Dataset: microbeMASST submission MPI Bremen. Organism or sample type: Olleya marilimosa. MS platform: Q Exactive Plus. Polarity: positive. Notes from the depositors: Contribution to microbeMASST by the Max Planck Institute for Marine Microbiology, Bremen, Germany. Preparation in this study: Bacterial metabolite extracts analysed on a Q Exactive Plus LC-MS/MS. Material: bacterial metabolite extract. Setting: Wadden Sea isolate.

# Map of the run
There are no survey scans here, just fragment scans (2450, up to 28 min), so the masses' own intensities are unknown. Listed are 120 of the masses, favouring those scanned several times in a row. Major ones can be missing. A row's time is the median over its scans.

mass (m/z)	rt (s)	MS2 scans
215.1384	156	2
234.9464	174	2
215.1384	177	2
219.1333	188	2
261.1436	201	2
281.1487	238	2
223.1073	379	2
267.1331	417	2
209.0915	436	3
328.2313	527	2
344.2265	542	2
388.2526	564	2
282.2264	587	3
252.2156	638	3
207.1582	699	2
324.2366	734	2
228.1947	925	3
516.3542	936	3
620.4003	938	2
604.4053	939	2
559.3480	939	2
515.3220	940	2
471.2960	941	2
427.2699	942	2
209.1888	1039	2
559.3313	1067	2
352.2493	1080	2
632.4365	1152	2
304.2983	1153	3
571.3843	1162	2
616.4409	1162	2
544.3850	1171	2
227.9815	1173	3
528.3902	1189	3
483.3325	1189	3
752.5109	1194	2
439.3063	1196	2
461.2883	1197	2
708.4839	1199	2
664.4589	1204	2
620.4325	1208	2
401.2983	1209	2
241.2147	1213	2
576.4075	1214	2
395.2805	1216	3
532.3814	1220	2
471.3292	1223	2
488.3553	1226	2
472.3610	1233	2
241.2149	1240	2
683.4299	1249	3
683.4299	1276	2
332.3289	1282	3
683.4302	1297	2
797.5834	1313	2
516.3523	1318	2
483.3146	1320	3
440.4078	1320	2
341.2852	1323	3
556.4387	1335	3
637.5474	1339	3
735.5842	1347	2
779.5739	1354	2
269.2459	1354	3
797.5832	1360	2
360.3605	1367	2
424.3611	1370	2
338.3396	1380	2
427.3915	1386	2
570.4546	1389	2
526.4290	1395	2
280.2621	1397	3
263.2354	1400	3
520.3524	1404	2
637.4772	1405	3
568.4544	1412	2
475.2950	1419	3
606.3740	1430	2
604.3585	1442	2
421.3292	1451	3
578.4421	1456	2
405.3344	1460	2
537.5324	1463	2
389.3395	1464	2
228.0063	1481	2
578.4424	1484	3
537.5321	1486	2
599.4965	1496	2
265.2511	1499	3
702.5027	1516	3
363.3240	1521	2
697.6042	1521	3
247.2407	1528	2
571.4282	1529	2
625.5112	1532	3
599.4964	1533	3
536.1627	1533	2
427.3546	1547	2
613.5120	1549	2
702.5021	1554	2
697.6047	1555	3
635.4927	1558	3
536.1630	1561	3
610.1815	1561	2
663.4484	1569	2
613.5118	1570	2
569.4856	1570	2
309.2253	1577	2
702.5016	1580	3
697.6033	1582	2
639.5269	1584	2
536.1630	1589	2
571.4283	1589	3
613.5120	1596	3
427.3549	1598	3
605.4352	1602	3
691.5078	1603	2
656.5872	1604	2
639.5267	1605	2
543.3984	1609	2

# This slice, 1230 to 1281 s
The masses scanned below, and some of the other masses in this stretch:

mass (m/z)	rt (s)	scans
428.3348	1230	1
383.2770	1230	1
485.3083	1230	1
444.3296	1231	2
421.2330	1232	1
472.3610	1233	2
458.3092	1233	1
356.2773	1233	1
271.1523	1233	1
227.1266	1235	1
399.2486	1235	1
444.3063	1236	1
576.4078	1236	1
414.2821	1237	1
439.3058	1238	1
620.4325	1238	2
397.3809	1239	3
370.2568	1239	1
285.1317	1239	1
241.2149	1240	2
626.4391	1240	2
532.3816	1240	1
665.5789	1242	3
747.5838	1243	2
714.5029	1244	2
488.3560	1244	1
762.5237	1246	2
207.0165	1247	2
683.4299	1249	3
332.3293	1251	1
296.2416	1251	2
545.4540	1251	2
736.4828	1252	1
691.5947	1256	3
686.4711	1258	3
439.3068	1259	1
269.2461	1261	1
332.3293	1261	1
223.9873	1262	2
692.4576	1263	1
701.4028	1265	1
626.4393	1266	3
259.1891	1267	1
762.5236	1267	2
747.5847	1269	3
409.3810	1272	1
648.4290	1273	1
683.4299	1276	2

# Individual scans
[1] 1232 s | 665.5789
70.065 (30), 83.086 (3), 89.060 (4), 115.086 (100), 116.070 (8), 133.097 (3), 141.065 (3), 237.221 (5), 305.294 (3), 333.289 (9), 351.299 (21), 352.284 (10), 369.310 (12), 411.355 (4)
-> Likely formula C40H76N2O5 ([M+H]+, ion C40H77N2O5+).
Fragment ions: m/z 70.065 C4H8N+; m/z 115.086 C5H11N2O+; m/z 116.070 C5H10NO2+; m/z 237.221 C16H29O+; m/z 333.289 C21H37N2O+; m/z 351.299 C21H39N2O2+; m/z 352.284 C21H38NO3+; m/z 369.310 C21H41N2O3+
Candidates for C40H76N2O5 [M+H]+, with the chance of each: CCCCCCCCCCCCCC(CC(=O)NC(CCCN)C(=O)O)OC(=O)CCCCCCCCCC1CC1CCCCCC 47%; CCCCCCCCCC=CCCCCCCCC(=O)OC(CCCCCCCC)CCCCCCC(=O)NC(CCCN)C(=O)O 12%; CCCCCCC=CCCCCCCCC(=O)OC(CCCCCCCCCC)CCCCCCCC(=O)NC(CCCN)C(=O)O 3%; none of these 38%

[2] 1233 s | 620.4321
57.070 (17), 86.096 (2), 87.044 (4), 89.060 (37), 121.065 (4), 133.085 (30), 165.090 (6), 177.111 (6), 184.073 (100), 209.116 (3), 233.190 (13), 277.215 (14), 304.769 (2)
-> Fragments with one fitting formula: 89.060 C4H9O2+, 57.070 C4H9+. Possible markers: 89.060 (polyethylene glycol unit). No confident formula. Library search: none.

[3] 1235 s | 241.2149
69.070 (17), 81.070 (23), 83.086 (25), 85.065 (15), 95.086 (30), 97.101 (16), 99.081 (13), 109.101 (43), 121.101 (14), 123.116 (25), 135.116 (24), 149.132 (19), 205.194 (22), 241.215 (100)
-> Likely formula C15H28O2 ([M+H]+, ion C15H29O2+).
Fragment ions: m/z 69.070 C5H9+; m/z 81.070 C6H9+; m/z 83.086 C6H11+; m/z 85.065 C5H9O+; m/z 95.086 C7H11+; m/z 97.101 C7H13+; m/z 99.081 C6H11O+; m/z 109.101 C8H13+; m/z 121.101 C9H13+; m/z 123.116 C9H15+; m/z 205.194 C15H25+ loss of 2 H2O; m/z 241.215 C15H29O2+ (precursor)

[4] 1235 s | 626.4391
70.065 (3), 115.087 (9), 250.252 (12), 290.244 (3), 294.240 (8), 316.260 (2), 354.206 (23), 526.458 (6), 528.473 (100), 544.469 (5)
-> Likely formula C33H65NO6S ([M+Na]+, ion C33H65NNaO6S+). Class: Fatty Acyls.
Fragment ions: m/z 250.252 C17H32N+; m/z 294.240 C16H33NNaO2+; m/z 354.206 C17H33NNaO3S+; m/z 528.473 C33H63NNaO2+ loss of H2O4S; m/z 544.469 C33H63NNaO3+ loss of H2O3S
Candidates for C33H65NO6S [M+Na]+, with the chance of each: CC(C)CCCCCCCCCC=CC(O)C(CS(=O)(=O)O)NC(=O)C(O)CCCCCCCCCCCC(C)C (in silico) 18%; CCCCCCCCCCCCC=CC(O)C(CS(=O)(=O)O)NC(=O)C(O)CCCCCCCCCCCCCC 4%; none of these 78%

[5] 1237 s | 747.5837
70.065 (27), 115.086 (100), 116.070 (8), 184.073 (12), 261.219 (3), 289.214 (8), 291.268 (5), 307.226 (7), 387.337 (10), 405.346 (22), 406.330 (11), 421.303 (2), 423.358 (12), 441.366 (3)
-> Best ion formula, uncertain: C44H79N2O7+.
Fragment ions: m/z 70.065 C4H8N+; m/z 115.086 C5H11N2O+; m/z 116.070 C5H10NO2+; m/z 291.268 C20H35O+; m/z 307.226 C19H31O3+; m/z 387.337 C25H43N2O+; m/z 405.346 C25H45N2O2+; m/z 406.330 C25H44NO3+; m/z 423.358 C25H47N2O3+

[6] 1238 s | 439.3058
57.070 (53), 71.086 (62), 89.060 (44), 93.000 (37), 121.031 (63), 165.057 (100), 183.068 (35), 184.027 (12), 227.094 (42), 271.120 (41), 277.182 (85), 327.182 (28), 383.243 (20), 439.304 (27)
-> Precursor loses C4H8 to 383.243. Fragments with one fitting formula: 89.060 C4H9O2+, 71.086 C5H11+, 57.070 C4H9+. Possible markers: 89.060 (polyethylene glycol unit). Ranked ion formulas (unconfirmed): C22H47O6S+, score 0.09. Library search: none.

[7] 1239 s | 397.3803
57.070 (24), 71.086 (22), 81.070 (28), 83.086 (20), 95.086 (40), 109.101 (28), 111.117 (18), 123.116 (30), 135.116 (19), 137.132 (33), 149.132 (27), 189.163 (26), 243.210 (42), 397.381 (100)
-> Composition C29H49+; not identified further. Class: Steroids and steroid derivatives.
Fragment ions: m/z 57.070 C4H9+; m/z 71.086 C5H11+; m/z 81.070 C6H9+; m/z 83.086 C6H11+; m/z 95.086 C7H11+; m/z 109.101 C8H13+; m/z 111.117 C8H15+; m/z 123.116 C9H15+; m/z 135.116 C10H15+; m/z 137.132 C10H17+; m/z 149.132 C11H17+; m/z 189.163 C14H21+; m/z 243.210 C18H27+; m/z 397.381 C29H49+ (precursor)

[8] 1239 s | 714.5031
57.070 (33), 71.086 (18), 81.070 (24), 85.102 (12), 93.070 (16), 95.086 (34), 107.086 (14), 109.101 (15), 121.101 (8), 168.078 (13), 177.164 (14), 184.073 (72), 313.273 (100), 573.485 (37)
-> Composition C39H73NO8P+; not identified further. Class: Glycerophospholipids.
Fragment ions: m/z 57.070 C4H9+; m/z 71.086 C5H11+; m/z 81.070 C6H9+; m/z 85.102 C6H13+; m/z 93.070 C7H9+; m/z 95.086 C7H11+; m/z 107.086 C8H11+; m/z 109.101 C8H13+; m/z 121.101 C9H13+; m/z 168.078 C5H15NO3P+; m/z 177.164 C13H21+; m/z 184.073 C5H15NO4P+; m/z 313.273 C19H37O3+; m/z 573.485 C37H65O4+

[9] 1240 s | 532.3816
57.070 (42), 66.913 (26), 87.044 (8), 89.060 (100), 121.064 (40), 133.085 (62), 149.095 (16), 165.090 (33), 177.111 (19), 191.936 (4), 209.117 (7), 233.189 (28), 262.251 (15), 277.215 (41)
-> [M+NH4]+ of C28H50O8, probably CC(C)(C)CC(C)(C)c1ccc(OCCOCCOCCOCCOCCOCCOCCO)cc1. Class: Benzene and substituted derivatives.
Fragment ions: m/z 57.070 C4H9+ (piece *C(C)(C)C); m/z 87.044 C4H7O2+; m/z 121.064 C8H9O+; m/z 149.095 C10H13O+; m/z 165.090 C10H13O2+; m/z 209.117 C12H17O3+; m/z 233.189 C16H25O+ (piece *CCOc1ccc(C(C)(C)CC(C)(C)C)cc1); m/z 262.251 C18H32N+; m/z 277.215 C18H29O2+ (piece *CCOCCOc1ccc(C(C)(C)CC(C)(C)C)cc1)
Candidates for C28H50O8 [M+NH4]+, with the chance of each: CC(C)(C)CC(C)(C)c1ccc(OCCOCCOCCOCCOCCOCCOCCO)cc1 78%; none of these 22%

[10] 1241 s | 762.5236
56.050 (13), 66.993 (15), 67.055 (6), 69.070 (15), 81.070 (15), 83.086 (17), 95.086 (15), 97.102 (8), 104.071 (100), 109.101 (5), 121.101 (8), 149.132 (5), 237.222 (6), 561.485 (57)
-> Best ion formula, uncertain: C40H77NO10P+. Another ion of the same compound would help confirm this.
Fragment ions: m/z 56.050 C3H6N+; m/z 67.055 C5H7+; m/z 69.070 C5H9+; m/z 81.070 C6H9+; m/z 83.086 C6H11+; m/z 95.086 C7H11+; m/z 97.102 C7H13+; m/z 104.071 C4H10NO2+; m/z 109.101 C8H13+; m/z 121.101 C9H13+; m/z 149.132 C11H17+; m/z 237.222 C16H29O+; m/z 561.485 C36H65O4+

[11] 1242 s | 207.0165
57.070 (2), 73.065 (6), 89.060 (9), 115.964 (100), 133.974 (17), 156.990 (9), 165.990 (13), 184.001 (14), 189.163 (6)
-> Reads as inorganic or metal-containing ion.

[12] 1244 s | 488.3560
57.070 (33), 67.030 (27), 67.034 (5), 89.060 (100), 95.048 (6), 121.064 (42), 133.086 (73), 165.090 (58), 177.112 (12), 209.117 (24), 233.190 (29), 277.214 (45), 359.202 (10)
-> [M+NH4]+ of C26H46O7, probably CC(C)(C)CC(C)(C)c1ccc(OCCOCCOCCOCCOCCOCCO)cc1. Class: Benzene and substituted derivatives.
Fragment ions: m/z 57.070 C4H9+ (piece *C(C)(C)C); m/z 121.064 C8H9O+; m/z 165.090 C10H13O2+; m/z 209.117 C12H17O3+; m/z 233.190 C16H25O+ (piece *CCOc1ccc(C(C)(C)CC(C)(C)C)cc1)
Candidates for C26H46O7 [M+NH4]+, with the chance of each: CC(C)(C)CC(C)(C)c1ccc(OCCOCCOCCOCCOCCOCCO)cc1 76%; none of these 24%

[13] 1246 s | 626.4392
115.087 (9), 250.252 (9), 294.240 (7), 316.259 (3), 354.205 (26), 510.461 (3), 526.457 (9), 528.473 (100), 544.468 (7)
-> Likely formula C33H65NO6S ([M+Na]+, ion C33H65NNaO6S+). Class: Fatty Acyls.
Fragment ions: m/z 250.252 C17H32N+; m/z 294.240 C16H33NNaO2+; m/z 354.205 C17H33NNaO3S+; m/z 528.473 C33H63NNaO2+ loss of H2O4S; m/z 544.468 C33H63NNaO3+ loss of H2O3S
Candidates for C33H65NO6S [M+Na]+, with the chance of each: CC(C)CCCCCCCCCC=CC(O)C(CS(=O)(=O)O)NC(=O)C(O)CCCCCCCCCCCC(C)C (in silico) 18%; CCCCCCCCCCCCC=CC(O)C(CS(=O)(=O)O)NC(=O)C(O)CCCCCCCCCCCCCC 4%; none of these 78%

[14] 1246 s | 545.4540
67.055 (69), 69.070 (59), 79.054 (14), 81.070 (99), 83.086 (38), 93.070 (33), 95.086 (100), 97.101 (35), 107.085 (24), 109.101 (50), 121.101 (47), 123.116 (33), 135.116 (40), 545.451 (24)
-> Best ion formula, uncertain: C35H61O4+.
Fragment ions: m/z 67.055 C5H7+; m/z 69.070 C5H9+; m/z 79.054 C6H7+; m/z 81.070 C6H9+; m/z 83.086 C6H11+; m/z 93.070 C7H9+; m/z 95.086 C7H11+; m/z 97.101 C7H13+; m/z 107.085 C8H11+; m/z 109.101 C8H13+; m/z 121.101 C9H13+; m/z 123.116 C9H15+; m/z 135.116 C10H15+; m/z 545.451 C35H61O4+ (precursor)

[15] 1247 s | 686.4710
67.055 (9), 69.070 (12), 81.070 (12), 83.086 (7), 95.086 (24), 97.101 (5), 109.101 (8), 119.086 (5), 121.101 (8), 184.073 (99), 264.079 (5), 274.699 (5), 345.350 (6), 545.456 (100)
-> Best ion formula, uncertain: C35H70NNaO8P+. Another ion of the same compound would help confirm this.
Fragment ions: m/z 67.055 C5H7+; m/z 69.070 C5H9+; m/z 81.070 C6H9+; m/z 83.086 C6H11+; m/z 95.086 C7H11+; m/z 97.101 C7H13+; m/z 109.101 C8H13+; m/z 119.086 C9H11+; m/z 121.101 C9H13+

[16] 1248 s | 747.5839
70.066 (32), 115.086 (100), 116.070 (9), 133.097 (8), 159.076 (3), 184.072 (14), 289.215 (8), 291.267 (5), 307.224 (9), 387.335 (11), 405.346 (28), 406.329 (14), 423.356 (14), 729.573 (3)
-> Best ion formula, uncertain: C44H79N2O7+.
Fragment ions: m/z 70.066 C4H8N+; m/z 115.086 C5H11N2O+; m/z 116.070 C5H10NO2+; m/z 133.097 C5H13N2O2+; m/z 289.215 C19H29O2+; m/z 291.267 C20H35O+; m/z 387.335 C25H43N2O+; m/z 405.346 C25H45N2O2+; m/z 406.329 C25H44NO3+; m/z 423.356 C25H47N2O3+

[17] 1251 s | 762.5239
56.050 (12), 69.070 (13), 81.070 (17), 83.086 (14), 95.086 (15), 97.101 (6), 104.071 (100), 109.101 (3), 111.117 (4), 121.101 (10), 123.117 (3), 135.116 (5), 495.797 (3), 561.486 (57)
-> Best ion formula, uncertain: C40H77NO10P+. Another ion of the same compound would help confirm this.
Fragment ions: m/z 56.050 C3H6N+; m/z 69.070 C5H9+; m/z 81.070 C6H9+; m/z 83.086 C6H11+; m/z 95.086 C7H11+; m/z 97.101 C7H13+; m/z 104.071 C4H10NO2+; m/z 111.117 C8H15+; m/z 121.101 C9H13+; m/z 135.116 C10H15+; m/z 561.486 C36H65O4+

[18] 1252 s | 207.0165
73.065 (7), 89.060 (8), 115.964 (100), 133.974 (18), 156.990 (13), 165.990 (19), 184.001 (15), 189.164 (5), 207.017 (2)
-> Reads as inorganic or metal-containing ion.

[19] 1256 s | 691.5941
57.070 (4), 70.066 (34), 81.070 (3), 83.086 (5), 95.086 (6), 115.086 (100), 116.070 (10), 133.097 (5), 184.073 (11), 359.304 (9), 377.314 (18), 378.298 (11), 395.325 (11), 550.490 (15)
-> Tentatively CCCCCC=CCC=CCCCCCCCCCC(=O)OC(CCCCCCCC)CCCCCCCC(=O)NC(CCCN)C(=O)O or a related isomer (C42H78N2O5, [M+H]+).
Fragment ions: m/z 57.070 C4H9+; m/z 70.066 C4H8N+; m/z 83.086 C6H11+; m/z 95.086 C7H11+; m/z 115.086 C5H11N2O+; m/z 116.070 C5H10NO2+; m/z 133.097 C5H13N2O2+; m/z 359.304 C23H39N2O+; m/z 377.314 C23H41N2O2+; m/z 378.298 C23H40NO3+; m/z 395.325 C23H43N2O3+

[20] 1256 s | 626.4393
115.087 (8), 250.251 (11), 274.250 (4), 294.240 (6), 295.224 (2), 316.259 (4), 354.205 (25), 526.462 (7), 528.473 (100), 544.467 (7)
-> Likely formula C33H65NO6S ([M+Na]+, ion C33H65NNaO6S+). Class: Fatty Acyls.
Fragment ions: m/z 274.250 C17H33NNa+; m/z 294.240 C16H33NNaO2+; m/z 354.205 C17H33NNaO3S+; m/z 528.473 C33H63NNaO2+ loss of H2O4S; m/z 544.467 C33H63NNaO3+ loss of H2O3S
Candidates for C33H65NO6S [M+Na]+, with the chance of each: CC(C)CCCCCCCCCC=CC(O)C(CS(=O)(=O)O)NC(=O)C(O)CCCCCCCCCCCC(C)C (in silico) 18%; CCCCCCCCCCCCC=CC(O)C(CS(=O)(=O)O)NC(=O)C(O)CCCCCCCCCCCCCC 4%; none of these 78%

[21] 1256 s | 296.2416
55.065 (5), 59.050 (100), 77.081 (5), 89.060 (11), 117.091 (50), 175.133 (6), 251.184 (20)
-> Likely formula C14H30O5 ([M+NH4]+, ion C14H34NO5+).
Fragment ions: m/z 59.050 C3H7O+; m/z 89.060 C4H9O2+; m/z 117.091 C6H13O2+; m/z 251.184 C12H27O5+ loss of C2H7N
Candidates for C14H30O5 [M+NH4]+, with the chance of each: CCOCC(C)OCC(C)OCC(C)OCC(C)O 27%; 2-[2-[2-(2-ethoxypropoxy)propoxy]propoxy]propan-1-ol, CCOC(C)COC(C)COC(C)COC(C)CO 8%; CCOCCCOCCCOCCCOCCCO (in silico) 3%; none of these 62%

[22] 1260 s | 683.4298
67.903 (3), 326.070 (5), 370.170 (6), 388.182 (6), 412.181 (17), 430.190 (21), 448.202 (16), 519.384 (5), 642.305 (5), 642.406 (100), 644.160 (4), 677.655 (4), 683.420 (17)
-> Ranked ion formulas (unconfirmed): C32H63N2O13+, score 0.08. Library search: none.

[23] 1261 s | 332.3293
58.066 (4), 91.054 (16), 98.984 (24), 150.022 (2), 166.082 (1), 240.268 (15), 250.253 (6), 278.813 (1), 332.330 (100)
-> Benzyl-dimethyl-tetradecylammonium, CCCCCCCCCCCCCC[N+](C)(C)Cc1ccccc1 or a close isomer (C23H42N, [M]+).
Fragment ions: m/z 58.066 C3H8N+; m/z 91.054 C7H7+; m/z 240.268 C16H34N+ loss of C7H8; m/z 250.253 C17H32N+ loss of C6H10; m/z 332.330 C23H42N+ (precursor)

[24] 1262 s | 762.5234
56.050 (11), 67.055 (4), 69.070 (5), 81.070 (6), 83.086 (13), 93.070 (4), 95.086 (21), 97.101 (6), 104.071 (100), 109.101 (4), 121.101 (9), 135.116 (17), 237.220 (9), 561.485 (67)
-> Fragments with one fitting formula: 135.116 C10H15+, 121.101 C9H13+, 104.071 C4H10NO2+, 97.101 C7H13+, 95.086 C7H11+, 83.086 C6H11+, 81.070 C6H9+, 56.050 C3H6N+. No confident formula. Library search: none.

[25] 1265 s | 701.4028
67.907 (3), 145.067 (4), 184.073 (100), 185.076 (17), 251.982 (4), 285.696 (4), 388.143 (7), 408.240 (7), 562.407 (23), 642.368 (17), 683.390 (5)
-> Ranked ion formulas (unconfirmed): C42H55F2N4OS+, score 0.28. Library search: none.

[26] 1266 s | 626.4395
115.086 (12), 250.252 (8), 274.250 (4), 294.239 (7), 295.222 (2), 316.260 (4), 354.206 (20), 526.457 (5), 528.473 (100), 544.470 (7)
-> Likely formula C33H65NO6S ([M+Na]+, ion C33H65NNaO6S+). Class: Fatty Acyls.
Fragment ions: m/z 250.252 C17H32N+; m/z 294.239 C16H33NNaO2+; m/z 354.206 C17H33NNaO3S+; m/z 528.473 C33H63NNaO2+ loss of H2O4S; m/z 544.470 C33H63NNaO3+ loss of H2O3S
Candidates for C33H65NO6S [M+Na]+, with the chance of each: CC(C)CCCCCCCCCC=CC(O)C(CS(=O)(=O)O)NC(=O)C(O)CCCCCCCCCCCC(C)C (in silico) 18%; CCCCCCCCCCCCC=CC(O)C(CS(=O)(=O)O)NC(=O)C(O)CCCCCCCCCCCCCC 4%; none of these 78%

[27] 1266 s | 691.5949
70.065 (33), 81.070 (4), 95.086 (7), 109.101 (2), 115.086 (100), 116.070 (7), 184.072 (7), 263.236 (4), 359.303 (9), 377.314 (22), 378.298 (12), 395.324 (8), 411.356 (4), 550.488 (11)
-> Tentatively CCCCCC=CCC=CCCCCCCCCCC(=O)OC(CCCCCCCC)CCCCCCCC(=O)NC(CCCN)C(=O)O or a related isomer (C42H78N2O5, [M+H]+).
Fragment ions: m/z 70.065 C4H8N+; m/z 81.070 C6H9+; m/z 95.086 C7H11+; m/z 115.086 C5H11N2O+; m/z 116.070 C5H10NO2+; m/z 263.236 C18H31O+; m/z 377.314 C23H41N2O2+; m/z 378.298 C23H40NO3+; m/z 395.324 C23H43N2O3+

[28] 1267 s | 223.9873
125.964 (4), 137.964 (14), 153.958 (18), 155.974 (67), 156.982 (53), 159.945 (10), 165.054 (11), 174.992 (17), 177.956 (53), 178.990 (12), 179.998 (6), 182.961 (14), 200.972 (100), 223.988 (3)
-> Reads as inorganic or metal-containing ion.

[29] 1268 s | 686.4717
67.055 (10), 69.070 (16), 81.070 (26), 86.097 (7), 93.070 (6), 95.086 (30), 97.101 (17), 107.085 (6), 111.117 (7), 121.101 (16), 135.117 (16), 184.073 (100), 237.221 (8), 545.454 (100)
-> Composition C37H69NO8P+; not identified further.
Fragment ions: m/z 67.055 C5H7+; m/z 69.070 C5H9+; m/z 81.070 C6H9+; m/z 86.097 C5H12N+; m/z 93.070 C7H9+; m/z 95.086 C7H11+; m/z 97.101 C7H13+; m/z 107.085 C8H11+; m/z 111.117 C8H15+; m/z 121.101 C9H13+; m/z 135.117 C10H15+; m/z 184.073 C5H15NO4P+; m/z 237.221 C16H29O+; m/z 545.454 C35H61O4+

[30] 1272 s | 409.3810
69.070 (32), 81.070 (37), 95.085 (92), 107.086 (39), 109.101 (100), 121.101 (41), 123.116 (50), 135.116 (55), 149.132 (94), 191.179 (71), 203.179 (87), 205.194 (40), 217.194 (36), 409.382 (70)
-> Composition C30H49+; not identified further.
Fragment ions: m/z 69.070 C5H9+; m/z 81.070 C6H9+; m/z 95.085 C7H11+; m/z 107.086 C8H11+; m/z 109.101 C8H13+; m/z 121.101 C9H13+; m/z 123.116 C9H15+; m/z 135.116 C10H15+; m/z 149.132 C11H17+; m/z 191.179 C14H23+; m/z 203.179 C15H23+; m/z 205.194 C15H25+; m/z 217.194 C16H25+; m/z 409.382 C30H49+ (precursor)

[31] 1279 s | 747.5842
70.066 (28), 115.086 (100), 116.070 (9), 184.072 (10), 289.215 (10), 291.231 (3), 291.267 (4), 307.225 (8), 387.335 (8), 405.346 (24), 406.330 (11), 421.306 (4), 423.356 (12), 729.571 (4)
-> Best ion formula, uncertain: C44H79N2O7+.
Fragment ions: m/z 70.066 C4H8N+; m/z 115.086 C5H11N2O+; m/z 116.070 C5H10NO2+; m/z 289.215 C19H29O2+; m/z 307.225 C19H31O3+; m/z 387.335 C25H43N2O+; m/z 405.346 C25H45N2O2+; m/z 406.330 C25H44NO3+; m/z 423.356 C25H47N2O3+

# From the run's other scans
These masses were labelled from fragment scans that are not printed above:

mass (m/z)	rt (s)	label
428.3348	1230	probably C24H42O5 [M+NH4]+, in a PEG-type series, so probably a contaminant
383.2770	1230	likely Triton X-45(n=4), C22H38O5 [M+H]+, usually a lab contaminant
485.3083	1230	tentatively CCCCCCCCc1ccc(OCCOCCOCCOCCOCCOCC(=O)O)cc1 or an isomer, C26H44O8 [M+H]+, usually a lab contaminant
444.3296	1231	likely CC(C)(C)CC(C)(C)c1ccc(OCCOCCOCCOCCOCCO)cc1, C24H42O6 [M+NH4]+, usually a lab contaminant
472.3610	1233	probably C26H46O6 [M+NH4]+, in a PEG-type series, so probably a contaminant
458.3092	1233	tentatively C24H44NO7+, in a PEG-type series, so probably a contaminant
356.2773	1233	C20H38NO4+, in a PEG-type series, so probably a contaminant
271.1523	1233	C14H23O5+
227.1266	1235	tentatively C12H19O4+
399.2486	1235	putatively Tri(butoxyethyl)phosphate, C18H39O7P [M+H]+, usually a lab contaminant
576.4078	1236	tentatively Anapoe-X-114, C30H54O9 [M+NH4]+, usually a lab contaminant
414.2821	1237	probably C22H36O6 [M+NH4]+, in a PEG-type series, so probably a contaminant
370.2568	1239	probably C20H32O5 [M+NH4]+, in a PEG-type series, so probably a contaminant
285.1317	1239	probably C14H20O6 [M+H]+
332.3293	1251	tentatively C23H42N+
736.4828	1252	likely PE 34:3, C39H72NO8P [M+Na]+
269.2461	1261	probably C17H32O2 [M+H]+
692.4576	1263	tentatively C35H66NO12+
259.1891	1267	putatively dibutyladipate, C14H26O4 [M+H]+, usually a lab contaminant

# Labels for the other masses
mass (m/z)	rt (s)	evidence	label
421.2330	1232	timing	probably [M+K]+ of the molecule that gives 383.2770 (likely Triton X-45(n=4)), usually a lab contaminant
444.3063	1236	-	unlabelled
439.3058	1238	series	probably a PEG-type polymer or detergent, in a series with steps of C2H4O
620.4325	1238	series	probably a PEG-type polymer or detergent, in a series with steps of C2H4O
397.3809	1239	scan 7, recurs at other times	C29H49+ (perhaps background, or a peak's tail)
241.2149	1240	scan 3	probably C15H28O2 [M+H]+
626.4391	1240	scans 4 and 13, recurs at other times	probably C33H65NO6S [M+Na]+ (perhaps background, or a peak's tail)
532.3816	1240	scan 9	likely CC(C)(C)CC(C)(C)c1ccc(OCCOCCOCCOCCOCCOCCOCCO)cc1, C28H50O8 [M+NH4]+, usually a lab contaminant
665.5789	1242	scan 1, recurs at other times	probably C40H76N2O5 [M+H]+ (perhaps background, or a peak's tail)
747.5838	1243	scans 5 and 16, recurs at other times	tentatively C44H79N2O7+ (perhaps background, or a peak's tail)
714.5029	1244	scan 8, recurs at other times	C39H73NO8P+ (perhaps background, or a peak's tail)
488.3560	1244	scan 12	likely CC(C)(C)CC(C)(C)c1ccc(OCCOCCOCCOCCOCCOCCO)cc1, C26H46O7 [M+NH4]+, usually a lab contaminant
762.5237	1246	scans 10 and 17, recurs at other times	tentatively C40H77NO10P+ (perhaps background, or a peak's tail)
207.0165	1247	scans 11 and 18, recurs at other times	probably an inorganic or metal-containing ion (perhaps background, or a peak's tail)
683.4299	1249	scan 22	unlabelled
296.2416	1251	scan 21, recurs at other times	probably C14H30O5 [M+NH4]+ (perhaps background, or a peak's tail)
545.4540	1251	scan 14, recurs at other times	tentatively C35H61O4+ (perhaps background, or a peak's tail)
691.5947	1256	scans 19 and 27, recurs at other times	tentatively CCCCCC=CCC=CCCCCCCCCCC(=O)OC(CCCCCCCC)CCCCCCCC(=O)NC(CCCN)C(=O)O or an isomer, C42H78N2O5 [M+H]+ (perhaps background, or a peak's tail)
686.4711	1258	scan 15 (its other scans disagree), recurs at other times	tentatively C35H70NNaO8P+ (perhaps background, or a peak's tail)
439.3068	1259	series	probably a PEG-type polymer or detergent, in a series with steps of C2H4O
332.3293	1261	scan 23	Benzyl-dimethyl-tetradecylammonium or an isomer, C23H42N [M]+, usually a lab contaminant
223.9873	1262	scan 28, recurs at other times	probably an inorganic or metal-containing ion (perhaps background, or a peak's tail)
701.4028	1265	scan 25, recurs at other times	unlabelled (perhaps background, or a peak's tail)
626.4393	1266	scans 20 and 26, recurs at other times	probably C33H65NO6S [M+Na]+ (perhaps background, or a peak's tail)
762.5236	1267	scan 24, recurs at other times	unlabelled (perhaps background, or a peak's tail)
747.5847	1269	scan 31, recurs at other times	tentatively C44H79N2O7+ (perhaps background, or a peak's tail)
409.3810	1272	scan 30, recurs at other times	C30H49+ (perhaps background, or a peak's tail)
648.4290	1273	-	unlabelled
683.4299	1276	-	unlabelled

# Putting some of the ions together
- At 1230 s, 2 masses probably come from one molecule, likely Triton X-45(n=4) (C22H38O5), usually a lab contaminant: 383.2770 [M+H]+ and 421.2330 [M+K]+.